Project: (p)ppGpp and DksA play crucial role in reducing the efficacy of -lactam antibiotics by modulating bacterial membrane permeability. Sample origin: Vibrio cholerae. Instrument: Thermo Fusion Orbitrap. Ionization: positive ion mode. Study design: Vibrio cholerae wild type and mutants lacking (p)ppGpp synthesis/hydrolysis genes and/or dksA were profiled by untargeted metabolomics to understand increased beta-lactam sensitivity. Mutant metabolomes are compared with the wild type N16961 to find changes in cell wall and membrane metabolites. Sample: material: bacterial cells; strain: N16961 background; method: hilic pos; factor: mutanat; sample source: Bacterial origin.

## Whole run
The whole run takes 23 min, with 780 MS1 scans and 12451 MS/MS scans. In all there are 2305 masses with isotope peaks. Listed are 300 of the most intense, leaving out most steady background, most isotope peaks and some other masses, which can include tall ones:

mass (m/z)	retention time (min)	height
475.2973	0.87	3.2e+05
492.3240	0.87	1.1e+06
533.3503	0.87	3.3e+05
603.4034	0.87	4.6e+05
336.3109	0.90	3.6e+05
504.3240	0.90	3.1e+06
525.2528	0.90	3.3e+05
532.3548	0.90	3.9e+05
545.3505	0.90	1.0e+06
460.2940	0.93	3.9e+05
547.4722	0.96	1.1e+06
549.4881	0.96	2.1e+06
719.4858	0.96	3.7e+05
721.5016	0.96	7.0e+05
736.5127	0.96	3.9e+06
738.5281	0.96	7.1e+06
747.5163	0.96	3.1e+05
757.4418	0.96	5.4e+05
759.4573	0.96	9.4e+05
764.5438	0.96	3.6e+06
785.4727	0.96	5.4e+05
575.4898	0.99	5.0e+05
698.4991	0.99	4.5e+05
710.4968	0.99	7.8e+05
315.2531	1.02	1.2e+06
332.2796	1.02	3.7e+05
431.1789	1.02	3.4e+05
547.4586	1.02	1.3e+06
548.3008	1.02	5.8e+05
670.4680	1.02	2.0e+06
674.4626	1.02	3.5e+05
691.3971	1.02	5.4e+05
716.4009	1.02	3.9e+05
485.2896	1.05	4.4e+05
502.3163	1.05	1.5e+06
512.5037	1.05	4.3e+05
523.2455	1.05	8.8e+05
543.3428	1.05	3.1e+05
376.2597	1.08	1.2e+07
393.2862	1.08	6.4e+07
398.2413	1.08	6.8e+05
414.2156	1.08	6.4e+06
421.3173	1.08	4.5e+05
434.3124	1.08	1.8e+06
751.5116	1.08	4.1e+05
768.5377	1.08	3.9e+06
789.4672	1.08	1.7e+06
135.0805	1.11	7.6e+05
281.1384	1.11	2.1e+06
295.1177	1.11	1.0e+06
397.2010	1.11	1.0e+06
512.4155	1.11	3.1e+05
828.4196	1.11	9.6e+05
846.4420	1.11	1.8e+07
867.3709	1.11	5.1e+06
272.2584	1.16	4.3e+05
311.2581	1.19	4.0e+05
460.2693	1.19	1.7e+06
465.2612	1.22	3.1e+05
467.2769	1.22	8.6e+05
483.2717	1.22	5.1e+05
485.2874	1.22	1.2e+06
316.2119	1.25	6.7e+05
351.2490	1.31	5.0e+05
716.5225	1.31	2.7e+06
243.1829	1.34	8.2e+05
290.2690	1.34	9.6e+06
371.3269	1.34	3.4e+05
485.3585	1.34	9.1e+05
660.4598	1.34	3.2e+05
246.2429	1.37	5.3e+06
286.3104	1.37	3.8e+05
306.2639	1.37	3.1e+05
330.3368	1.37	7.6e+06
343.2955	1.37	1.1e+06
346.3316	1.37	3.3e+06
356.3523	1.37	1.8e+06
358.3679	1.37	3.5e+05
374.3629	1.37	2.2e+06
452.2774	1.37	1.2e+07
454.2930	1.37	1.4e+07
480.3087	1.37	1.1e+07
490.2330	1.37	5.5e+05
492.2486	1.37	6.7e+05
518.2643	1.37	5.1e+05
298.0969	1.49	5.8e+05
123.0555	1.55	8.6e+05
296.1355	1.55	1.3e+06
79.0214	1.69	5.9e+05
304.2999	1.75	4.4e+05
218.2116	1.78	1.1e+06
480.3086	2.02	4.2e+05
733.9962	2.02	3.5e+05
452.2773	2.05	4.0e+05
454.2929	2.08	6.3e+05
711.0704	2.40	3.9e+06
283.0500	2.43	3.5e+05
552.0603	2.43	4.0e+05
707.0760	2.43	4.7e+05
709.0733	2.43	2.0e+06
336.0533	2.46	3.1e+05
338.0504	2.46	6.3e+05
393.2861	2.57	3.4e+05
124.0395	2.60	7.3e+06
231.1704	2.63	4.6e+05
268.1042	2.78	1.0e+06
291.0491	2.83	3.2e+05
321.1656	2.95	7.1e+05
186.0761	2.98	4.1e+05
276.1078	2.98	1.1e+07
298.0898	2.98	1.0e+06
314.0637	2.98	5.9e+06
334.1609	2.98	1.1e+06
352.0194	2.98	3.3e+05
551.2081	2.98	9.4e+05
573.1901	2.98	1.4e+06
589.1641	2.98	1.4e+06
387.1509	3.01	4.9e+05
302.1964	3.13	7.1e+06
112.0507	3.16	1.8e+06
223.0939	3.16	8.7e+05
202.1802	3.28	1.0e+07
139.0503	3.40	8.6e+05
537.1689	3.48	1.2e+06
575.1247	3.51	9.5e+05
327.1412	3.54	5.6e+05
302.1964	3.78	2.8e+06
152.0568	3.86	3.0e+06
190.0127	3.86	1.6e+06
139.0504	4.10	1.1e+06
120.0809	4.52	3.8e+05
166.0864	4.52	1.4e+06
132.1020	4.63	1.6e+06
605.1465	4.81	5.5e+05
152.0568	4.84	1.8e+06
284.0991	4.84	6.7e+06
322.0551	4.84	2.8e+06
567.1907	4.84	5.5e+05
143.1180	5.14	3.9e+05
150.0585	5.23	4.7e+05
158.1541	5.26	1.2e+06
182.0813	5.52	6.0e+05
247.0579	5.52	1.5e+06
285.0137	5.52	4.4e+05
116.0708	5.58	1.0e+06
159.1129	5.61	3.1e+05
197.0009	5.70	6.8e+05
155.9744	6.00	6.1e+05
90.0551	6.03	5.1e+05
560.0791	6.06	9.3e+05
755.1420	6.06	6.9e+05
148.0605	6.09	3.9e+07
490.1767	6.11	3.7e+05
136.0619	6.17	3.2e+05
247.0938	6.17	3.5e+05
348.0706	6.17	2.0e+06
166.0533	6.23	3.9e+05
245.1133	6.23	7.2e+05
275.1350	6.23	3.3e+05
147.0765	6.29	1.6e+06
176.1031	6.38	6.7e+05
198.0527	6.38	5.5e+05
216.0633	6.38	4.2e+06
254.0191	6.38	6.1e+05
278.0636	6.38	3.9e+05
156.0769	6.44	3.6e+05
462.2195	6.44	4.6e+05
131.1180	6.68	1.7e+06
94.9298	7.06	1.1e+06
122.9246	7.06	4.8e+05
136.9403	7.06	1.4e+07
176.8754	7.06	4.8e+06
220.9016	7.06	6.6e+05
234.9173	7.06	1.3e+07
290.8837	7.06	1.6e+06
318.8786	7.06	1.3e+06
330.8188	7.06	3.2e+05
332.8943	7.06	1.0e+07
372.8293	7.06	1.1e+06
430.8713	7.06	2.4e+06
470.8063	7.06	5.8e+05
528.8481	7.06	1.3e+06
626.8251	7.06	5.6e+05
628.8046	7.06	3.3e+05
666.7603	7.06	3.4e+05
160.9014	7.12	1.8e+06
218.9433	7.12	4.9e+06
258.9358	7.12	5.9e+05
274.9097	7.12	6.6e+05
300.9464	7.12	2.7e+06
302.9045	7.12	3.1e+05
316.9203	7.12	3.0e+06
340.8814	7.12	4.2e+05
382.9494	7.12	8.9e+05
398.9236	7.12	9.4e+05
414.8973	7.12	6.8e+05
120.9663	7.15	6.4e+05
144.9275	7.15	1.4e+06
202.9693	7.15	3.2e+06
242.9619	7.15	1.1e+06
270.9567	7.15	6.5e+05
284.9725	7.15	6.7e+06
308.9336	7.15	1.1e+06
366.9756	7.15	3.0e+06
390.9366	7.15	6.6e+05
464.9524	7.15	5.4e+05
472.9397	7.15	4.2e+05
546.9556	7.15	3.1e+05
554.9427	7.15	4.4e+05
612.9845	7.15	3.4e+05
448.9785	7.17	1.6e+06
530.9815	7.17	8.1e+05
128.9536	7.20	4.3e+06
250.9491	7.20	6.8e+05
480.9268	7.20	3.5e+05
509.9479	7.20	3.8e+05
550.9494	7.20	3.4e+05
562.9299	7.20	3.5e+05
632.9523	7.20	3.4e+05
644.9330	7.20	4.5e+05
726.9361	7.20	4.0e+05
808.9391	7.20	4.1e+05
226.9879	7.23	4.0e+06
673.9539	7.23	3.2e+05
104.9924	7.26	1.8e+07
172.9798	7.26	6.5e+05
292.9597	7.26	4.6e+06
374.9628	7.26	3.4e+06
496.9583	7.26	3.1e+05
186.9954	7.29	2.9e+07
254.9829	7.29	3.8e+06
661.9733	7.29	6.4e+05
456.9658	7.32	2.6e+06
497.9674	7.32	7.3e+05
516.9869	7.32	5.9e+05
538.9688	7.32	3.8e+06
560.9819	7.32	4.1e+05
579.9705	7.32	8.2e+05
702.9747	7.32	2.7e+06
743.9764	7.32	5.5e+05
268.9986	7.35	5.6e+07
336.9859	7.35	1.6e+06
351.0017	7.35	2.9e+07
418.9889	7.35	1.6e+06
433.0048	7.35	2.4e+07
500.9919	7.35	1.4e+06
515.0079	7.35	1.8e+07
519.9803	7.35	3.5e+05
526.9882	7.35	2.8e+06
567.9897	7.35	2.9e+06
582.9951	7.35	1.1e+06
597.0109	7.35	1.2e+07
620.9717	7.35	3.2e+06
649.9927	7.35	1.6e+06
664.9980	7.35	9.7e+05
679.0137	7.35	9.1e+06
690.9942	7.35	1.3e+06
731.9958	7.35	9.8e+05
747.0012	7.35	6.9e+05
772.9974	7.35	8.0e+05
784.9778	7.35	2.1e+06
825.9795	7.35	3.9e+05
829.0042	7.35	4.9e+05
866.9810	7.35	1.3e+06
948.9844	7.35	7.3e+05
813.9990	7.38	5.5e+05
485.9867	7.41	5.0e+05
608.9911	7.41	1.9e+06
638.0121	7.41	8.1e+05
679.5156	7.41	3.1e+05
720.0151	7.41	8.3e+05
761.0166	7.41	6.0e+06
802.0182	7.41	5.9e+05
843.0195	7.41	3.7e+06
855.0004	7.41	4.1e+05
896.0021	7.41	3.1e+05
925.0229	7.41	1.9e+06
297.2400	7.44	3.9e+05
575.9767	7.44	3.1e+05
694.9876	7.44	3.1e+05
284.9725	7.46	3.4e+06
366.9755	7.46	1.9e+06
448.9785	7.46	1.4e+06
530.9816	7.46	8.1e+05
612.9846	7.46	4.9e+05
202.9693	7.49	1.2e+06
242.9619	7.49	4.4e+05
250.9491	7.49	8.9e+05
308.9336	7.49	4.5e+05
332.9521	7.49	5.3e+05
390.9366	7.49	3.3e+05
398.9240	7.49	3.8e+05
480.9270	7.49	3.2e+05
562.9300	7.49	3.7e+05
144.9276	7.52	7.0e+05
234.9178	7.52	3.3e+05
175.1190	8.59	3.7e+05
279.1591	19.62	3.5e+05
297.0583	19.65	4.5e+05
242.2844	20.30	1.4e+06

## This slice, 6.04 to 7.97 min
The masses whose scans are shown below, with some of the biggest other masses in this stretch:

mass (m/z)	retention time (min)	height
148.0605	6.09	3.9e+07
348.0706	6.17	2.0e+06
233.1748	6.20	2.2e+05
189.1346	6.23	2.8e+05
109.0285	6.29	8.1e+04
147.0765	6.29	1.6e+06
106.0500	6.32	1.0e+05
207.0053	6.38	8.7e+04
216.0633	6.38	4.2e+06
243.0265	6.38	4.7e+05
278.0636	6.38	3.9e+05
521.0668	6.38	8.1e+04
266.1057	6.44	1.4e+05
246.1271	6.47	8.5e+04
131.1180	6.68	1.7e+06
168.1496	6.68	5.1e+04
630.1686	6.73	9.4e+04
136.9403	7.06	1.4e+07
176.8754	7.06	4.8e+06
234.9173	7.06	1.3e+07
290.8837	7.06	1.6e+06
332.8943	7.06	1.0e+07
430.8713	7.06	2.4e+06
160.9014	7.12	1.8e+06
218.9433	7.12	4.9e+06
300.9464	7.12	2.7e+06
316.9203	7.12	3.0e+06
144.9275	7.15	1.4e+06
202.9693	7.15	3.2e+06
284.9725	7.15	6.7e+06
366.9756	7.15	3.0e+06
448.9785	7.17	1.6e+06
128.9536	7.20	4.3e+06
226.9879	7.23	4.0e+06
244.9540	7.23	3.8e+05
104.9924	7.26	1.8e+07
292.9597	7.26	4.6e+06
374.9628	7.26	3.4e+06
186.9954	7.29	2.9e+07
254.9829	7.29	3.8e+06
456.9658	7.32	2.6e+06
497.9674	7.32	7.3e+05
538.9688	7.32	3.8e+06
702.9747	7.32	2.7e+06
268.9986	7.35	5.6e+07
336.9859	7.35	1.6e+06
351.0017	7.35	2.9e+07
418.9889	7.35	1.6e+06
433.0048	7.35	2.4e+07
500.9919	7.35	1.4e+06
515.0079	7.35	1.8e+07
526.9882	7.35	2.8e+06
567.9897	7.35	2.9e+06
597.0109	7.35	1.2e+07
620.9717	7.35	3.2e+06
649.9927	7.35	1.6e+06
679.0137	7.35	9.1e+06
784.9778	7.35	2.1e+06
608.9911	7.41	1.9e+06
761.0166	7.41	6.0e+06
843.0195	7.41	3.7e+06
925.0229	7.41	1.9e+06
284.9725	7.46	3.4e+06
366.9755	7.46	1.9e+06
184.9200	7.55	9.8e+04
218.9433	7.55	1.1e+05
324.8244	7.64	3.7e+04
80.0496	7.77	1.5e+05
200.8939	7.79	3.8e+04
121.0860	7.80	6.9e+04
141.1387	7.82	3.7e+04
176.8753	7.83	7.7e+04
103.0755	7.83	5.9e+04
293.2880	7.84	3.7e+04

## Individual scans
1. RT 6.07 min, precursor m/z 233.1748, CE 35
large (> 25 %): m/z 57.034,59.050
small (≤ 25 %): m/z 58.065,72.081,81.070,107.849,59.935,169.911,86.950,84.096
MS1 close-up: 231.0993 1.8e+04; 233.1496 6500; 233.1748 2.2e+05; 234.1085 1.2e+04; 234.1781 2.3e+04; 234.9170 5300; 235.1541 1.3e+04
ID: Likely formula C12H24O4 ([M+H]+, ion C12H25O4+). A better scan would help confirm this. Estimated probability 0.85.
Peaks: 81.070 C6H9+ | 59.050 C3H7O+ | 57.034 C3H5O+

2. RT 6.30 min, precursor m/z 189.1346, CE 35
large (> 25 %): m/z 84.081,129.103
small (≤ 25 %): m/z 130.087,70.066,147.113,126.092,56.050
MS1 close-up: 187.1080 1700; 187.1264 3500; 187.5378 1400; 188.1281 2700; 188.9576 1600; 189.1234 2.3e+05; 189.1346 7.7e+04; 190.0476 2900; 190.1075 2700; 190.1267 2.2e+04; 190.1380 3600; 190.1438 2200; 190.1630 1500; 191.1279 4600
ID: Composition C7H17N4O2+; not identified further. Estimated probability 1.00.
Peaks: 147.113 C6H15N2O2+ | 130.087 C6H12NO2+ | 129.103 C6H13N2O+ | 84.081 C5H10N+ | 70.066 C4H8N+

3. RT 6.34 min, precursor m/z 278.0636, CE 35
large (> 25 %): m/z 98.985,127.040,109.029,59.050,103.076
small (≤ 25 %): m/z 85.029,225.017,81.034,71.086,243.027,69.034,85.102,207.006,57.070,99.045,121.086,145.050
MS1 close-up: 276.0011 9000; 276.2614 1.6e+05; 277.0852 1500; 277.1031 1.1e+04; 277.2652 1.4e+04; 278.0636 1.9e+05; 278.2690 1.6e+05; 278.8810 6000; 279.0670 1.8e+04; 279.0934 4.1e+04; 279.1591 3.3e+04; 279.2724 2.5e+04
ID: Likely formula C6H13O9P ([M+NH4]+, ion C6H17NO9P+). Estimated probability 0.99.
Structure candidates for C6H13O9P [M+NH4]+, most likely first: Glucose 6-phosphate, O=P(O)(O)OCC1OC(O)C(O)C(O)C1O 0.46 | something else 0.54
Peaks: 243.027 C6H12O8P+ | 225.017 C6H10O7P+ | 207.006 C6H8O6P+ | 127.040 C6H7O3+ | 121.086 C5H13O3+ | 109.029 C6H5O2+ | 103.076 C5H11O2+ | 99.045 C5H7O2+ | 98.985 H4O4P+ | 85.102 C6H13+ | 85.029 C4H5O2+ | 81.034 C5H5O+ | 71.086 C5H11+ | 69.034 C4H5O+ | 59.050 C3H7O+ | 57.070 C4H9+

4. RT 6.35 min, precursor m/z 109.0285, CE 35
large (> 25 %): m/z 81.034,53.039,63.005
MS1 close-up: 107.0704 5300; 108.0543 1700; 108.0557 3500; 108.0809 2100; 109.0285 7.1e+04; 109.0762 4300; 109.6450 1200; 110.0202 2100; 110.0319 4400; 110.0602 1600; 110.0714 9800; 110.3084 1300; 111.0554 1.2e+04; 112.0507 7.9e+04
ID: Composition C6H5O2+; not identified further. Estimated probability 1.00.
Structure candidates for C6H4O2 [M+H]+, most likely first: 1,4-benzoquinone, O=C1C=CC(=O)C=C1 0.24 | 1,2-Benzoquinone, O=C1C=CC=CC1=O 0.03 | something else 0.73
Peaks: 81.034 C5H5O+ | 53.039 C4H5+

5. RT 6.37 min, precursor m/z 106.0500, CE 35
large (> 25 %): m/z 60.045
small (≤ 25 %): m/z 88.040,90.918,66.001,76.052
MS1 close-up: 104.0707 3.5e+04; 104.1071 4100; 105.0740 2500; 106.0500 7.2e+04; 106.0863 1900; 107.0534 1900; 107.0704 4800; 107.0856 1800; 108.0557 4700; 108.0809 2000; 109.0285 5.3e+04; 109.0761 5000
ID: Likely formula C3H7NO3 ([M+H]+, ion C3H8NO3+). Estimated probability 0.86. Likely class: Carboxylic acids and derivatives.
Structure candidates for C3H7NO3 [M+H]+, most likely first: SERINE, NC(CO)C(=O)O 0.42 | 1-amino-1,3-dihydroxypropan-2-one, NC(O)C(=O)CO 0.06 | Isoserine, NCC(O)C(=O)O 0.03 | something else 0.49
Peaks: 88.040 C3H6NO2+ | 60.045 C2H6NO+

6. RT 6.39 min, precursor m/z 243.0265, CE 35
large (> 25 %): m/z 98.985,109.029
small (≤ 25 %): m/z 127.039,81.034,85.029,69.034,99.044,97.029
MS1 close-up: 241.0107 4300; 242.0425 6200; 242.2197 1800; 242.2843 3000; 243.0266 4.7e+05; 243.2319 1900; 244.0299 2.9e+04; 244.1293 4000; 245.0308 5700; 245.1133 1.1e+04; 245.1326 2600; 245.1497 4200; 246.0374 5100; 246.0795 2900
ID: Appears at about the same time as scan 3, and the two masses fit one molecule, C6H13O9P, as [M+NH4]+ there and [M+H-H2O]+ here. So this ion is probably C6H12O8P+.
Peaks: 127.039 C6H7O3+ | 109.029 C6H5O2+ | 99.044 C5H7O2+ | 98.985 H4O4P+ | 85.029 C4H5O2+ | 81.034 C5H5O+ | 69.034 C4H5O+

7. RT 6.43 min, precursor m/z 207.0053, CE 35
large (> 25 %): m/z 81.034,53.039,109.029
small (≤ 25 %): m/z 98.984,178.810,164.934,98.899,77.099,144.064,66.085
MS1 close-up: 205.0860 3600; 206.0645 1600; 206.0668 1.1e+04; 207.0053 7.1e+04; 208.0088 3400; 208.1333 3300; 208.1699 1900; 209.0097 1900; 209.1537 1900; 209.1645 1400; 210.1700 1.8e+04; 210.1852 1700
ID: Best ion formula, uncertain: C6H8O6P+. Estimated probability 0.73.
Structure candidates for C6H7O6P [M+H]+, most likely first: 4-(phosphooxymethyl)-2-furancarboxaldehyde, O=Cc1cc(COP(=O)(O)O)co1 0.22 | something else 0.78
Peaks: 109.029 C6H5O2+ | 98.984 H4O4P+ | 81.034 C5H5O+ | 53.039 C4H5+

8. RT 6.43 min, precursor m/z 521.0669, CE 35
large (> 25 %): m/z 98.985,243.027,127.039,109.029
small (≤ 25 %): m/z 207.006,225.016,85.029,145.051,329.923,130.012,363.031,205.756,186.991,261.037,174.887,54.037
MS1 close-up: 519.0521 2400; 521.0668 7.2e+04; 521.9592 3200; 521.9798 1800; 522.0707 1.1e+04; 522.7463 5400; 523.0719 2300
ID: Elutes with scan 3, and the two masses fit one molecule, C6H13O9P, as [M+NH4]+ there and [2M+H]+ here. So this ion is probably C12H27O18P2+.
Peaks: 261.037 C6H14O9P+ | 243.027 C6H12O8P+ | 225.016 C6H10O7P+ | 207.006 C6H8O6P+ | 145.051 C6H9O4+ | 127.039 C6H7O3+ | 109.029 C6H5O2+ | 98.985 H4O4P+ | 85.029 C4H5O2+

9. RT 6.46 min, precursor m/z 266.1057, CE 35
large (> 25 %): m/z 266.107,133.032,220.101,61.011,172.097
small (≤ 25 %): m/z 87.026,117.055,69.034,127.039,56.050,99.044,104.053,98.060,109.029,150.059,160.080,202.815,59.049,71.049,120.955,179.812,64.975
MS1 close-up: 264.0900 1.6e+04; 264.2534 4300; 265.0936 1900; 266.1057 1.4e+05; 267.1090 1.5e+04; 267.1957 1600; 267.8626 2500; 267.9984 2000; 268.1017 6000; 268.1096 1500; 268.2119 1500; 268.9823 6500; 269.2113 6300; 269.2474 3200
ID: Likely formula C10H19NO5S ([M+H]+, ion C10H20NO5S+). Estimated probability 0.95.
Peaks: 266.107 C10H20NO5S+ (precursor) | 220.101 C9H18NO3S+ | 172.097 C8H14NO3+ | 160.080 C7H14NOS+ | 150.059 C5H12NO2S+ | 133.032 C5H9O2S+ | 127.039 C6H7O3+ | 117.055 C5H9O3+ | 109.029 C6H5O2+ | 104.053 C4H10NS+ | 99.044 C5H7O2+ | 98.060 C5H8NO+ | 87.026 C4H7S+ | 71.049 C4H7O+ | 69.034 C4H5O+ | 61.011 C2H5S+ | 59.049 C3H7O+ | 56.050 C3H6N+

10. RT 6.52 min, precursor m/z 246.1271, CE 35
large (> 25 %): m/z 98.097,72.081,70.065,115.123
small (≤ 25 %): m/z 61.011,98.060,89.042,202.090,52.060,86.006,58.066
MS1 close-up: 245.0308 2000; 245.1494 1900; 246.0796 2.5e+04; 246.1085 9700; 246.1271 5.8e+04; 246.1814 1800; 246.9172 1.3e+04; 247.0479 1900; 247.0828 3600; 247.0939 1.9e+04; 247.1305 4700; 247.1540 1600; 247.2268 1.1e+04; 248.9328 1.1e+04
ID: Best ion formula, uncertain: C10H20N3O2S+. Estimated probability 0.68.
Peaks: 202.090 C9H16NO2S+ | 115.123 C6H15N2+ | 98.097 C6H12N+ | 98.060 C5H8NO+ | 89.042 C4H9S+ | 86.006 C3H4NS+ | 72.081 C4H10N+ | 70.065 C4H8N+ | 61.011 C2H5S+ | 58.066 C3H8N+

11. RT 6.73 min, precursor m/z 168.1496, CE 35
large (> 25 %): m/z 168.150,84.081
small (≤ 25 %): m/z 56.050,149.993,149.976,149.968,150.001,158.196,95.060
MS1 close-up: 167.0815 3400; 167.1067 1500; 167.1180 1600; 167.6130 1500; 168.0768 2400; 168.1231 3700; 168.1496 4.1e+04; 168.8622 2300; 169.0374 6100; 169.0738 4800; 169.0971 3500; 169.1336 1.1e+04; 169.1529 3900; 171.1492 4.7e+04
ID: Likely formula C9H17N3 ([M+H]+, ion C9H18N3+). A better scan would help confirm this. Estimated probability 0.74.
Peaks: 168.150 C9H18N3+ (precursor) | 95.060 C5H7N2+ | 84.081 C5H10N+ | 56.050 C3H6N+

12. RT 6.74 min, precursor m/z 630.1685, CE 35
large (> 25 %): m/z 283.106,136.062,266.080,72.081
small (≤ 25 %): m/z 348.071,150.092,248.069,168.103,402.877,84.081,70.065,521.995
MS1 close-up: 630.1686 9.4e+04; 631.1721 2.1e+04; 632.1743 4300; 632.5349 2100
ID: Likely formula C19H33N7O13P2 ([M+H]+, ion C19H34N7O13P2+). Estimated probability 0.92.
Structure candidates for C19H33N7O13P2 [M+H]+, most likely first: NCCCCNC1OC(COP(=O)(O)OP(=O)(O)OCC2OC(n3cnc4c(N)ncnc43)C(O)C2O)C(O)C1O (in silico) 0.14 | NCCCCNCC(=O)C(O)C(O)COP(=O)(O)OP(=O)(O)OCC1OC(n2cnc3c(N)ncnc32)C(O)C1O (in silico) 0.03 | something else 0.83
Peaks: 168.103 C9H14NO2+ | 136.062 C5H6N5+ | 72.081 C4H10N+

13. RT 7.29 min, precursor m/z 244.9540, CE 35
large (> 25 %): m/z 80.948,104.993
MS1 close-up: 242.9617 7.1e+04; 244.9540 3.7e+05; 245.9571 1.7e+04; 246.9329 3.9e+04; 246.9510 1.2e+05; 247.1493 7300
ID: Likely inorganic or metal-containing ion. Estimated probability 0.80.

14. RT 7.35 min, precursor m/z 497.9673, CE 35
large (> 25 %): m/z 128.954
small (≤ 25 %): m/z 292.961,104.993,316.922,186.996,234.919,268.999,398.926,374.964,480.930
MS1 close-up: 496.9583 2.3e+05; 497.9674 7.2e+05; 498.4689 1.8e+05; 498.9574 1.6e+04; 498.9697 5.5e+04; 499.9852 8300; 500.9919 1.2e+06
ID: Likely inorganic or metal-containing ion. Estimated probability 0.80.

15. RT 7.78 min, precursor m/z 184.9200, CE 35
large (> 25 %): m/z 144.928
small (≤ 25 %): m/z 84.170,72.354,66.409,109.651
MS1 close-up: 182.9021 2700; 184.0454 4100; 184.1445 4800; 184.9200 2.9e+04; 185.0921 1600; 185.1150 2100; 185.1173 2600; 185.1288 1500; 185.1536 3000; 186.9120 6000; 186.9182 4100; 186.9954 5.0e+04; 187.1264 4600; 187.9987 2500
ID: Likely inorganic or metal-containing ion. A better scan would help confirm this. Estimated probability 0.78.

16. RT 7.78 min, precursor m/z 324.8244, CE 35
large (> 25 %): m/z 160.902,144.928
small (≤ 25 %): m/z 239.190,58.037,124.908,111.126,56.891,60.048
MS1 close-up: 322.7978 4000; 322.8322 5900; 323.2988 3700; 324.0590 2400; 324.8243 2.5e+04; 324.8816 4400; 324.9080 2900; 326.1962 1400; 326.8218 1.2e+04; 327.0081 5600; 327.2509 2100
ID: Likely inorganic or metal-containing ion. Estimated probability 0.65.

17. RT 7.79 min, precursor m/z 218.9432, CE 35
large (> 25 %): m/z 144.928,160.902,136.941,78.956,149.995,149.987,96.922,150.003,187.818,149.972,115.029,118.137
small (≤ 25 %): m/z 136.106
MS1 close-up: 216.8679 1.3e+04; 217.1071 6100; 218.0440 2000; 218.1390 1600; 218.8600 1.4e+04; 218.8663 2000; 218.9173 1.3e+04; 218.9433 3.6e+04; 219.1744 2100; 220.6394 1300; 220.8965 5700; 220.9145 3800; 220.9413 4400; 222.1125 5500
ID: Likely inorganic or metal-containing ion. Estimated probability 0.80.

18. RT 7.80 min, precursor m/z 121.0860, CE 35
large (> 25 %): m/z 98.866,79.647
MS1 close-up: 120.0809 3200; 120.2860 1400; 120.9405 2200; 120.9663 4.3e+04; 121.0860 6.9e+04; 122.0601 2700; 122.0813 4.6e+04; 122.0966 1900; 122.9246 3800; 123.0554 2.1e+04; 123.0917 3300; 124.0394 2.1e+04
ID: Best ion formula, uncertain: C5H13O3+. A better scan would help confirm this. Some main peaks are unassigned, so the spectrum may be mixed.

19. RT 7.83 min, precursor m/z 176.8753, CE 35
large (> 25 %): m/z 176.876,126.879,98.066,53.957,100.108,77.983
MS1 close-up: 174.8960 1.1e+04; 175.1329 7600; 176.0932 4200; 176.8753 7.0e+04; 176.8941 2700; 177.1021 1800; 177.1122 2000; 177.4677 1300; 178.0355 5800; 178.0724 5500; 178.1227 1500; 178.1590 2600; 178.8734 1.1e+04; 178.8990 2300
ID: Likely inorganic or metal-containing ion. Estimated probability 0.65.

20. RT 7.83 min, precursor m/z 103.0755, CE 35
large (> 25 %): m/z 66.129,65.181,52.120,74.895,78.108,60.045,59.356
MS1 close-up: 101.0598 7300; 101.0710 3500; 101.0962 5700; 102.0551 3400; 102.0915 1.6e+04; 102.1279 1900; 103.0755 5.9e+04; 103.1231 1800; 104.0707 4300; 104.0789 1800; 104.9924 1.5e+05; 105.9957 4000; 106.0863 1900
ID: Composition C5H11O2+; not identified further. Possibly formed in the source. Some main peaks are unassigned, so the spectrum may be mixed.

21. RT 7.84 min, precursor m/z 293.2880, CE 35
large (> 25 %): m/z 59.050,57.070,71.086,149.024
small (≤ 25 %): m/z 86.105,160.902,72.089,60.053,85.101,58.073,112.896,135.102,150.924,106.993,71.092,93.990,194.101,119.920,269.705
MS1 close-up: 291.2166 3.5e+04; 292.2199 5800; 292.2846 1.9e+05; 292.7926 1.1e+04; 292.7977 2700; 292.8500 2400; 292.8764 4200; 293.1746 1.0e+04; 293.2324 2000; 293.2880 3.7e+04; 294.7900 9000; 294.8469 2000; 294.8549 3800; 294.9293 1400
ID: Likely formula C16H34O3 ([M+NH4]+, ion C16H38NO3+). The selected precursor is its M+1 isotope peak. Estimated probability 0.89.

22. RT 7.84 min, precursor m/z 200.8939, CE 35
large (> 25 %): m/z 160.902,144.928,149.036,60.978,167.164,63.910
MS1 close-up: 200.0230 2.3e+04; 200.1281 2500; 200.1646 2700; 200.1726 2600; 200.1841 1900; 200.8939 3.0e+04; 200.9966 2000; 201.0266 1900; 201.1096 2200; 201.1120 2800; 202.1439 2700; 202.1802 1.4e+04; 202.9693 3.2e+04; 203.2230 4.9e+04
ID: Best ion formula, uncertain: C5Cl2NaOS+. A better scan would help confirm this. Some main peaks are unassigned, so the spectrum may be mixed.

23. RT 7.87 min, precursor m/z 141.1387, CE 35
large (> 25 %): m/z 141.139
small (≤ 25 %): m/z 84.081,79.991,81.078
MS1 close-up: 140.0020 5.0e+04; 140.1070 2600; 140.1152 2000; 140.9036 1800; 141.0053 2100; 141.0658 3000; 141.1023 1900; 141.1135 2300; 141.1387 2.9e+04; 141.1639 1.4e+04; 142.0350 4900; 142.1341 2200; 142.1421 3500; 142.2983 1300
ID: Likely formula C8H16N2 ([M+H]+, ion C8H17N2+). Estimated probability 0.72.
Peaks: 141.139 C8H17N2+ (precursor) | 84.081 C5H10N+

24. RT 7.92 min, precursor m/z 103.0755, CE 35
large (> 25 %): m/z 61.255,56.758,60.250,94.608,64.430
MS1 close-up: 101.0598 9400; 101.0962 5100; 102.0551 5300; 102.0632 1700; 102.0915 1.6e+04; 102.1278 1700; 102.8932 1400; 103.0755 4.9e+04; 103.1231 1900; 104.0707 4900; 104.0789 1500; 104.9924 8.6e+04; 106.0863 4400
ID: Composition C5H11O2+; not identified further. A better scan would help confirm this. Some main peaks are unassigned, so the spectrum may be mixed.

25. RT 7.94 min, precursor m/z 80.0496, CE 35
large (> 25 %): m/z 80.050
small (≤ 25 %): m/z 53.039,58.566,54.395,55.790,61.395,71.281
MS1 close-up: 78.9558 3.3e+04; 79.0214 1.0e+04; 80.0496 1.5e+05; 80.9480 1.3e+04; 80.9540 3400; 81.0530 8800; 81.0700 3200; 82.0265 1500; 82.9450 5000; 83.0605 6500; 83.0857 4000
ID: Composition C5H6N+; not identified further. A better scan would help confirm this. Estimated probability 0.97.
Peaks: 80.050 C5H6N+ (precursor) | 53.039 C4H5+

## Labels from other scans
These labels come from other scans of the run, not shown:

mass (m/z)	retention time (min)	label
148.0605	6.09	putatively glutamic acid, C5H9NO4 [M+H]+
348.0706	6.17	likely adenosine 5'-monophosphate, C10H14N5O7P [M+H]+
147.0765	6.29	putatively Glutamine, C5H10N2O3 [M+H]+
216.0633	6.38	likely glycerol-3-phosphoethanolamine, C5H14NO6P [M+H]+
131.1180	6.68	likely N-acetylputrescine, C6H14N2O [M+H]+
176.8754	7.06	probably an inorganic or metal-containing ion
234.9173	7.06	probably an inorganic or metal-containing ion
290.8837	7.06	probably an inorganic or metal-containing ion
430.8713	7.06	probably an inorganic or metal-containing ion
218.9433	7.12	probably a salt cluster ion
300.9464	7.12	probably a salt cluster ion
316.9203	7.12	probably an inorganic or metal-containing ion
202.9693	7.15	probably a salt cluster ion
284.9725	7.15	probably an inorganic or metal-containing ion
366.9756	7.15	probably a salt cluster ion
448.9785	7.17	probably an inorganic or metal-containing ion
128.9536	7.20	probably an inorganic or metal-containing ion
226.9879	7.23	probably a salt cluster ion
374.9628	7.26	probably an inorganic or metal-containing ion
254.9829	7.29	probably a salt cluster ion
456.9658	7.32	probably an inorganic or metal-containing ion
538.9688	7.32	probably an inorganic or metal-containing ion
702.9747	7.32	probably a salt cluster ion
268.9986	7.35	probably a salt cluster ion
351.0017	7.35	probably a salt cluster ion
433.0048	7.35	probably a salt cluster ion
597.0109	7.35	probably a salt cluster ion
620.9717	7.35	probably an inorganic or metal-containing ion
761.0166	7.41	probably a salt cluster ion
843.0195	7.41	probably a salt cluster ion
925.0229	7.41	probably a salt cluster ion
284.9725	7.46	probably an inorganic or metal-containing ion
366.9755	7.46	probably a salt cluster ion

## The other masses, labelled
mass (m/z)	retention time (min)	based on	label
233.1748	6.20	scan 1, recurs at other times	probably C12H24O4 [M+H]+ (perhaps background, or a peak's tail)
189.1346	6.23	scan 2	C7H17N4O2+
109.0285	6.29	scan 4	C6H5O2+
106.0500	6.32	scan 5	probably C3H7NO3 [M+H]+
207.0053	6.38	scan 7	tentatively C6H8O6P+
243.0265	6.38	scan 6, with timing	probably [M+H-H2O]+ of the molecule that gives 278.0636 (C6H13O9P)
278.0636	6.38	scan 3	probably C6H13O9P [M+NH4]+
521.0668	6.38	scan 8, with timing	probably [2M+H]+ of the molecule that gives 278.0636 (C6H13O9P)
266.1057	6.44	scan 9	probably C10H19NO5S [M+H]+
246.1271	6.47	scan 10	tentatively C10H20N3O2S+
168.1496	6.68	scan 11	probably C9H17N3 [M+H]+
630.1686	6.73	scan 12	probably C19H33N7O13P2 [M+H]+
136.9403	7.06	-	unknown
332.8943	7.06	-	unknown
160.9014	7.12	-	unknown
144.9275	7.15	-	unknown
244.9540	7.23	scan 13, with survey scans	probably an isotope peak of 242.9619
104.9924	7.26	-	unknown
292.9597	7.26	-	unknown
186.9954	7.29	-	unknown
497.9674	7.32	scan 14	probably an inorganic or metal-containing ion
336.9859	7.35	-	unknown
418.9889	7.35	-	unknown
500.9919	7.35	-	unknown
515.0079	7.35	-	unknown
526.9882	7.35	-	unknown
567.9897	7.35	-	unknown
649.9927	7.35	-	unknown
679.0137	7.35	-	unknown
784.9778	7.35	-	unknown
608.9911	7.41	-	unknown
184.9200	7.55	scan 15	probably an inorganic or metal-containing ion
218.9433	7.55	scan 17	probably an inorganic or metal-containing ion
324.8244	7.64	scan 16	probably an inorganic or metal-containing ion
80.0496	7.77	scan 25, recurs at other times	probably C5H6N+ (perhaps background, or a peak's tail)
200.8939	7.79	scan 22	tentatively C5Cl2NaOS+ (the spectrum may be mixed)
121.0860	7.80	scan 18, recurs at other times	tentatively C5H13O3+ (the spectrum may be mixed) (perhaps background, or a peak's tail)
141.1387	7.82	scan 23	probably C8H16N2 [M+H]+
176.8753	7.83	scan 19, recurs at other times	probably an inorganic or metal-containing ion (perhaps background, or a peak's tail)
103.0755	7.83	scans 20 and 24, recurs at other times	probably C5H11O2+ (the spectrum may be mixed) (perhaps background, or a peak's tail)
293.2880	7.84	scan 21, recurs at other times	perhaps an isotope peak of C16H38NO3+ (perhaps background, or a peak's tail)

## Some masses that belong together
- At 6.38 min, 3 masses probably come from one molecule, C6H13O9P: 278.0636 [M+NH4]+, 243.0265 [M+H-H2O]+ and 521.0668 [2M+H]+.